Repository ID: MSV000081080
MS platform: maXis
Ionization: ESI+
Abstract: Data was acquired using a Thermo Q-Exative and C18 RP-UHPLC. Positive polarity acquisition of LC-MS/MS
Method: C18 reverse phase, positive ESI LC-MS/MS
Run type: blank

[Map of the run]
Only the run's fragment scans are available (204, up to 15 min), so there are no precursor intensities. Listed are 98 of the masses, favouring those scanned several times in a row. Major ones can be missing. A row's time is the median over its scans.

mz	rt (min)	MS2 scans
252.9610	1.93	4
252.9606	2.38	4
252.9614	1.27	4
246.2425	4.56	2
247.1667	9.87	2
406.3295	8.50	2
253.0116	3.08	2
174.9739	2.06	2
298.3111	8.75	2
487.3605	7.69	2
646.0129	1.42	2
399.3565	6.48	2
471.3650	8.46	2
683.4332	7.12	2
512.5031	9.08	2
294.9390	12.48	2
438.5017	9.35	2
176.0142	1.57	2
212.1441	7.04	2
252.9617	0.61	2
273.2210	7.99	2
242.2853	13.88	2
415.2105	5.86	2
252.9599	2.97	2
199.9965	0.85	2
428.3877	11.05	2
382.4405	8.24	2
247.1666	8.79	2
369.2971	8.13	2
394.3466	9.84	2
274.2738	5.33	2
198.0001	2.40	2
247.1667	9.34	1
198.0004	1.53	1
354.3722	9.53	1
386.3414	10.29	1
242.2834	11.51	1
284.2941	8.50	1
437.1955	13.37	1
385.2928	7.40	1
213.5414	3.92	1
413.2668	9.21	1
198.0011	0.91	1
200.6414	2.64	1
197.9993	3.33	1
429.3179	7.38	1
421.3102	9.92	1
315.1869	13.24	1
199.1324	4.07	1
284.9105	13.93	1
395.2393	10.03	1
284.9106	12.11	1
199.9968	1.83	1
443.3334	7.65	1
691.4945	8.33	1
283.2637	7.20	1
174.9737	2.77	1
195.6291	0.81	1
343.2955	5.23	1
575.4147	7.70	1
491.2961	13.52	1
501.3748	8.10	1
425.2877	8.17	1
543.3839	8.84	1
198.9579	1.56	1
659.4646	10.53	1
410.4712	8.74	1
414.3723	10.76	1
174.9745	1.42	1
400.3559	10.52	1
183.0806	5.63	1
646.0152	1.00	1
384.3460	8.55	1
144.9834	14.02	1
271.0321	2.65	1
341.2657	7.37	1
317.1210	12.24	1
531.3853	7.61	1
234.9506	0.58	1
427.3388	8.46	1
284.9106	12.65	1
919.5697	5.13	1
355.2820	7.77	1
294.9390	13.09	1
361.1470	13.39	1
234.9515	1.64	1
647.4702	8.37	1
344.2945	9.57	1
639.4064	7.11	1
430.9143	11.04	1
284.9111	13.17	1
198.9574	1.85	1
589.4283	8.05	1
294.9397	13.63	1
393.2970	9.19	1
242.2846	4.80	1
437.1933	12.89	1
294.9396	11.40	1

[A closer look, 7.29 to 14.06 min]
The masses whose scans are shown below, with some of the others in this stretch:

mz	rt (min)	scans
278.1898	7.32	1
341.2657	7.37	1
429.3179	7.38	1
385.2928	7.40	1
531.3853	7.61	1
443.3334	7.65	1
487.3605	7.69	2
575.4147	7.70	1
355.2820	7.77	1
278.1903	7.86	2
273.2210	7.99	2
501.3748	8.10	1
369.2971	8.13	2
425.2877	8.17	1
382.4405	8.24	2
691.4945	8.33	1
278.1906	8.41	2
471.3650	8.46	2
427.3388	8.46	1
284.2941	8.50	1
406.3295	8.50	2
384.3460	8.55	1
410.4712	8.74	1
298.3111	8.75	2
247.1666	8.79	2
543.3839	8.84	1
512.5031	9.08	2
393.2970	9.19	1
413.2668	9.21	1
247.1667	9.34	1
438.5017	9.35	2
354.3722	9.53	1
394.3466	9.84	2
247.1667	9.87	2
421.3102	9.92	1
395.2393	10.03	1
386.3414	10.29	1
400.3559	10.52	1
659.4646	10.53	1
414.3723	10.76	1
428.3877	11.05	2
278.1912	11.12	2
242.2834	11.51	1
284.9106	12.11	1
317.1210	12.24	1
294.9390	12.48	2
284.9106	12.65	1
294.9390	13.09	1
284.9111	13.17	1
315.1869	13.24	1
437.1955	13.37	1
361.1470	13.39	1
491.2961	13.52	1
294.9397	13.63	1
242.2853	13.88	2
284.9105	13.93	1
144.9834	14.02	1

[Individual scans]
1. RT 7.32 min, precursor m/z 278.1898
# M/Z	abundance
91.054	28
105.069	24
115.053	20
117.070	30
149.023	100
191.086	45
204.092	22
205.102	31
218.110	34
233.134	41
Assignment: Composition C20H24N+; not identified further. This scan alone may not settle the call.

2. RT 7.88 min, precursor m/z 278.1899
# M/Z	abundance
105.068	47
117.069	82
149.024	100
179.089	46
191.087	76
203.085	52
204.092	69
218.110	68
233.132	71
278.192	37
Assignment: Mass differences fit C2H7N to 233.132. Composition C20H24N+; not identified further. This scan alone may not settle the call. Much of the strong signal is not assigned to this ion.

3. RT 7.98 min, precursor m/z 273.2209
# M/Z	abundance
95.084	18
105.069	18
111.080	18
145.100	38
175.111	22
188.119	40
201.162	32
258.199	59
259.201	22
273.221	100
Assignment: Best ion formula, uncertain: C19H29O+.

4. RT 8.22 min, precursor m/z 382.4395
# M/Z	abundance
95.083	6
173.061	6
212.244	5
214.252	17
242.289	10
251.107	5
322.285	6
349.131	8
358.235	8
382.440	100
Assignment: Best ion formula, uncertain: C26H56N+.

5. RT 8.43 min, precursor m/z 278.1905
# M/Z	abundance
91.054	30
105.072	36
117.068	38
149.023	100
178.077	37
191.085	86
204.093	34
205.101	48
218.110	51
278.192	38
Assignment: Composition C20H24N+; not identified further.

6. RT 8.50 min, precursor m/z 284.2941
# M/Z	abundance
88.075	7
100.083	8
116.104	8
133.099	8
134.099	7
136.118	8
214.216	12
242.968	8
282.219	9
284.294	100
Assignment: Best ion formula, uncertain: C18H38NO+.

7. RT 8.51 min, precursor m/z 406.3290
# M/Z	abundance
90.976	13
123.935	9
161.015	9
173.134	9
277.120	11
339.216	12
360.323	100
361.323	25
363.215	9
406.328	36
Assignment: Mass differences fit CH2O2 to 360.323. Composition C25H44NO3+; not identified further. This scan alone may not settle the call.
Chance of each structure for C25H43NO3 [M+H]+: Minaxolone, CCOC1CC2(C)C(CCC3C4CCC(C(C)=O)C4(C)CC(N(C)C)C32)CC1O (12%) | 2-amino-3-(4-hexadecoxyphenyl)propanoic acid, CCCCCCCCCCCCCCCCOc1ccc(CC(N)C(=O)O)cc1 (6%) | something else (82%)

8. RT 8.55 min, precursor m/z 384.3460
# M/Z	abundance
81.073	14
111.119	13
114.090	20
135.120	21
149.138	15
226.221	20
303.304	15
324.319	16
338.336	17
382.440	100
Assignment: Best ion formula, uncertain: C23H46NO3+. This scan alone may not settle the call. Much of the strong signal is not assigned to this ion.

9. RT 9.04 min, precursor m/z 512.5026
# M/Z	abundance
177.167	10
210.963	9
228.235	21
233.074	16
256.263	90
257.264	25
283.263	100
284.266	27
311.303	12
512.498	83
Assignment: Best ion formula, uncertain: C32H66NO3+.

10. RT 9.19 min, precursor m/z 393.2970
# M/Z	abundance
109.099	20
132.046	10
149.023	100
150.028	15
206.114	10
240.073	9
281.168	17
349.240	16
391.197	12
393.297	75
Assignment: Best ion formula, uncertain: C22H42NaO4+. The call may need more than this one scan.

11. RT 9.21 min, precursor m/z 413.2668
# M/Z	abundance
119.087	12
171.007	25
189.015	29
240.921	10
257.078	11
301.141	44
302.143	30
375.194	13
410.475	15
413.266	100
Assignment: Tentatively Diisooctyl phthalate, CC(C)CCCCCOC(=O)c1ccccc1C(=O)OCCCCCC(C)C or a related isomer (C24H38O4, [M+Na]+).

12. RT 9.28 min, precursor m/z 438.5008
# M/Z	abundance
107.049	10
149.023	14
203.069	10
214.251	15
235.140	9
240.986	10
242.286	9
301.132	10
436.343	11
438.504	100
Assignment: Best ion formula, uncertain: C30H64N+. This scan alone may not settle the call.

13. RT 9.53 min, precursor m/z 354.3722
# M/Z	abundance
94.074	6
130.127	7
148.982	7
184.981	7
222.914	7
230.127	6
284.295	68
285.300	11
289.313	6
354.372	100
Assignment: Ion C23H48NO+, likely [M+H]+ of C23H47NO; structure open.
Chance of each structure for C23H47NO [M+H]+: amylamine-C18:0, CCCCCCCCCCCCCCCCCC(=O)NCCCCC (7%) | N-(3-methylbutyl)octadecanamide, CCCCCCCCCCCCCCCCCC(=O)NCCC(C)C (5%) | something else (88%)

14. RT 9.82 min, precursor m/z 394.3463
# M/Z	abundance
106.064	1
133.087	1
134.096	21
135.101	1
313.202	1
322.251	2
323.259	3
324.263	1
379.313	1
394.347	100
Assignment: Likely DODPA, CC(C)(C)CC(C)(C)c1ccc(Nc2ccc(C(C)(C)CC(C)(C)C)cc2)cc1 (C28H43N, [M+H]+).
Chance of each structure for C28H43N [M+H]+: DODPA, CC(C)(C)CC(C)(C)c1ccc(Nc2ccc(C(C)(C)CC(C)(C)C)cc2)cc1 (71%) | CCCCCC(C)(C)c1ccc(Nc2ccc(C(C)(C)CCCCC)cc2)cc1 (12%) | CCC(C)(C)C(C)(C)c1ccc(Nc2ccc(C(C)(C)C(C)(C)CC)cc2)cc1 (4%) | something else (13%)

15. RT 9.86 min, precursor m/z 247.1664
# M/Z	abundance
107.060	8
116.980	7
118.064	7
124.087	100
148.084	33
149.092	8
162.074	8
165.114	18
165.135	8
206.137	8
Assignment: Composition C12H19N6+; not identified further. This scan alone may not settle the call.

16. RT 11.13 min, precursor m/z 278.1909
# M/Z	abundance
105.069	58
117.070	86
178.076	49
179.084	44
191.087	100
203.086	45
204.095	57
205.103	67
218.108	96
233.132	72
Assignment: Mass differences fit C2H7N to 233.132. Composition C20H24N+; not identified further. This scan alone may not settle the call.

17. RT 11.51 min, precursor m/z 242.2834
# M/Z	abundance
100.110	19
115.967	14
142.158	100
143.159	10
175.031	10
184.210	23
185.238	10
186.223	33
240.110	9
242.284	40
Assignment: Tentatively Tetrabutylammonium, CCCC[N+](CCCC)(CCCC)CCCC (C16H36N, [M]+). This scan alone may not settle the call.
Chance of each structure for C16H36N [M]+: Tetrabutylammonium, CCCC[N+](CCCC)(CCCC)CCCC (52%) | tributyl(2-methylpropyl)azanium, CCCC[N+](CCCC)(CCCC)CC(C)C (4%) | dibutyl-bis(2-methylpropyl)azanium, CCCC[N+](CCCC)(CC(C)C)CC(C)C (3%) | something else (41%)

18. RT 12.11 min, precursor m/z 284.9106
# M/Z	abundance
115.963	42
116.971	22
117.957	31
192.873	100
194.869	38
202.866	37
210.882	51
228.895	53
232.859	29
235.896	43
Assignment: Likely inorganic or metal-containing ion. This scan alone may not settle the call.

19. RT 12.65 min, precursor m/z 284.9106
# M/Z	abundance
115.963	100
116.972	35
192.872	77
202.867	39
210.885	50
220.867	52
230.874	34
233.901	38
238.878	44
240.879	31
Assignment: Likely inorganic or metal-containing ion. This scan alone may not settle the call.

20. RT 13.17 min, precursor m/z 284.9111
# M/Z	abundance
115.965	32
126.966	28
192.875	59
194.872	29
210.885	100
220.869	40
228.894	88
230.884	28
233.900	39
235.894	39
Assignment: Likely inorganic or metal-containing ion. This scan alone may not settle the call.

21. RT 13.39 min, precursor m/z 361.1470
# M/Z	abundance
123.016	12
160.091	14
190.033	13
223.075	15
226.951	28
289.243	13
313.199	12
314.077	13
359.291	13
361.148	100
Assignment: No confident match or formula.

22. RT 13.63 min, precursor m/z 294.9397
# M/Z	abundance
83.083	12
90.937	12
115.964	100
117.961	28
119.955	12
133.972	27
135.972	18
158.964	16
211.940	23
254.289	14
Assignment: Unknown.

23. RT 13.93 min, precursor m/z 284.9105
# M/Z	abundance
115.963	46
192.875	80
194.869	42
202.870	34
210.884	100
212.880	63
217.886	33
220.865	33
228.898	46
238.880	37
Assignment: Likely inorganic or metal-containing ion. This scan alone may not settle the call.

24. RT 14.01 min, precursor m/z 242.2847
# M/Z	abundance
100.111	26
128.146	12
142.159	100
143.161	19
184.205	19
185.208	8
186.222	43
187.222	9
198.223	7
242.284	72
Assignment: Mass differences fit C4H8 to 186.222. Composition C16H36N+; not identified further. This scan alone may not settle the call.

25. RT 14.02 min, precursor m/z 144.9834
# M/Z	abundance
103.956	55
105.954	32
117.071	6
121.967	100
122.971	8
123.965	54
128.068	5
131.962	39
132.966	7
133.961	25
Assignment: Likely inorganic or metal-containing ion.

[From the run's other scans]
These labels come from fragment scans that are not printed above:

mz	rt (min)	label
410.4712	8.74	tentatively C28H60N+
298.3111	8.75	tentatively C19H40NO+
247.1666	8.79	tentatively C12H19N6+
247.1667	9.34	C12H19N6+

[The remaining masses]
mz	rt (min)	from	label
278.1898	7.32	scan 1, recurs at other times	probably C20H24N+ (perhaps background, or a peak's tail)
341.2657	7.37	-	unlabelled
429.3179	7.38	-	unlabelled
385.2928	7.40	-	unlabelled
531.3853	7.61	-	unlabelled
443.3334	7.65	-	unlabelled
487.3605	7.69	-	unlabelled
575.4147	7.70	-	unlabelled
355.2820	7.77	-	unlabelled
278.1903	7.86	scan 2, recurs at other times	probably C20H24N+ (the spectrum may be mixed) (perhaps background, or a peak's tail)
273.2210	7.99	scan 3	tentatively C19H29O+
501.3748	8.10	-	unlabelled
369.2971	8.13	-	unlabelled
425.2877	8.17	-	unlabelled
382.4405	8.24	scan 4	tentatively C26H56N+
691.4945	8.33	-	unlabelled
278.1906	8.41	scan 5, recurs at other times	C20H24N+ (perhaps background, or a peak's tail)
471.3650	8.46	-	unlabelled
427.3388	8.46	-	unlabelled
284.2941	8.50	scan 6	tentatively C18H38NO+
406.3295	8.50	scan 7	probably C25H44NO3+
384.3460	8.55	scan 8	tentatively C23H46NO3+ (the spectrum may be mixed)
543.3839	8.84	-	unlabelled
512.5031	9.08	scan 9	tentatively C32H66NO3+
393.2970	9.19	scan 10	tentatively C22H42NaO4+
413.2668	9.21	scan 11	tentatively Diisooctyl phthalate or an isomer, C24H38O4 [M+Na]+, usually a lab contaminant
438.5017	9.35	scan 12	tentatively C30H64N+
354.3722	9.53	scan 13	probably C23H47NO [M+H]+
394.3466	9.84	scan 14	likely DODPA, C28H43N [M+H]+, usually a lab contaminant
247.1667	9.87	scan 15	probably C12H19N6+
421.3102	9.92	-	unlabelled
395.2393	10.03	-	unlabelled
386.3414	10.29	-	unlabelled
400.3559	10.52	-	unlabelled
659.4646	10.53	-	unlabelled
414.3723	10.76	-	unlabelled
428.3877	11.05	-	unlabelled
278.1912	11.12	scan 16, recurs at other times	probably C20H24N+ (perhaps background, or a peak's tail)
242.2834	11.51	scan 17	tentatively Tetrabutylammonium, C16H36N [M]+, usually a lab contaminant
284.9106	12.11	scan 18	probably an inorganic or metal-containing ion
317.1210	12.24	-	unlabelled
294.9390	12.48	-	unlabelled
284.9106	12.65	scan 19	probably an inorganic or metal-containing ion
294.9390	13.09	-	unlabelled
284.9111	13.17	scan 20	probably an inorganic or metal-containing ion
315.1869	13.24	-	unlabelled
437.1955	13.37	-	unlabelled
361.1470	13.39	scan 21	unlabelled
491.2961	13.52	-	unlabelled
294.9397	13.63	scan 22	unlabelled
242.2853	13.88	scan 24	probably C16H36N+
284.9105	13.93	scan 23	probably an inorganic or metal-containing ion
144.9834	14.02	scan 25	probably an inorganic or metal-containing ion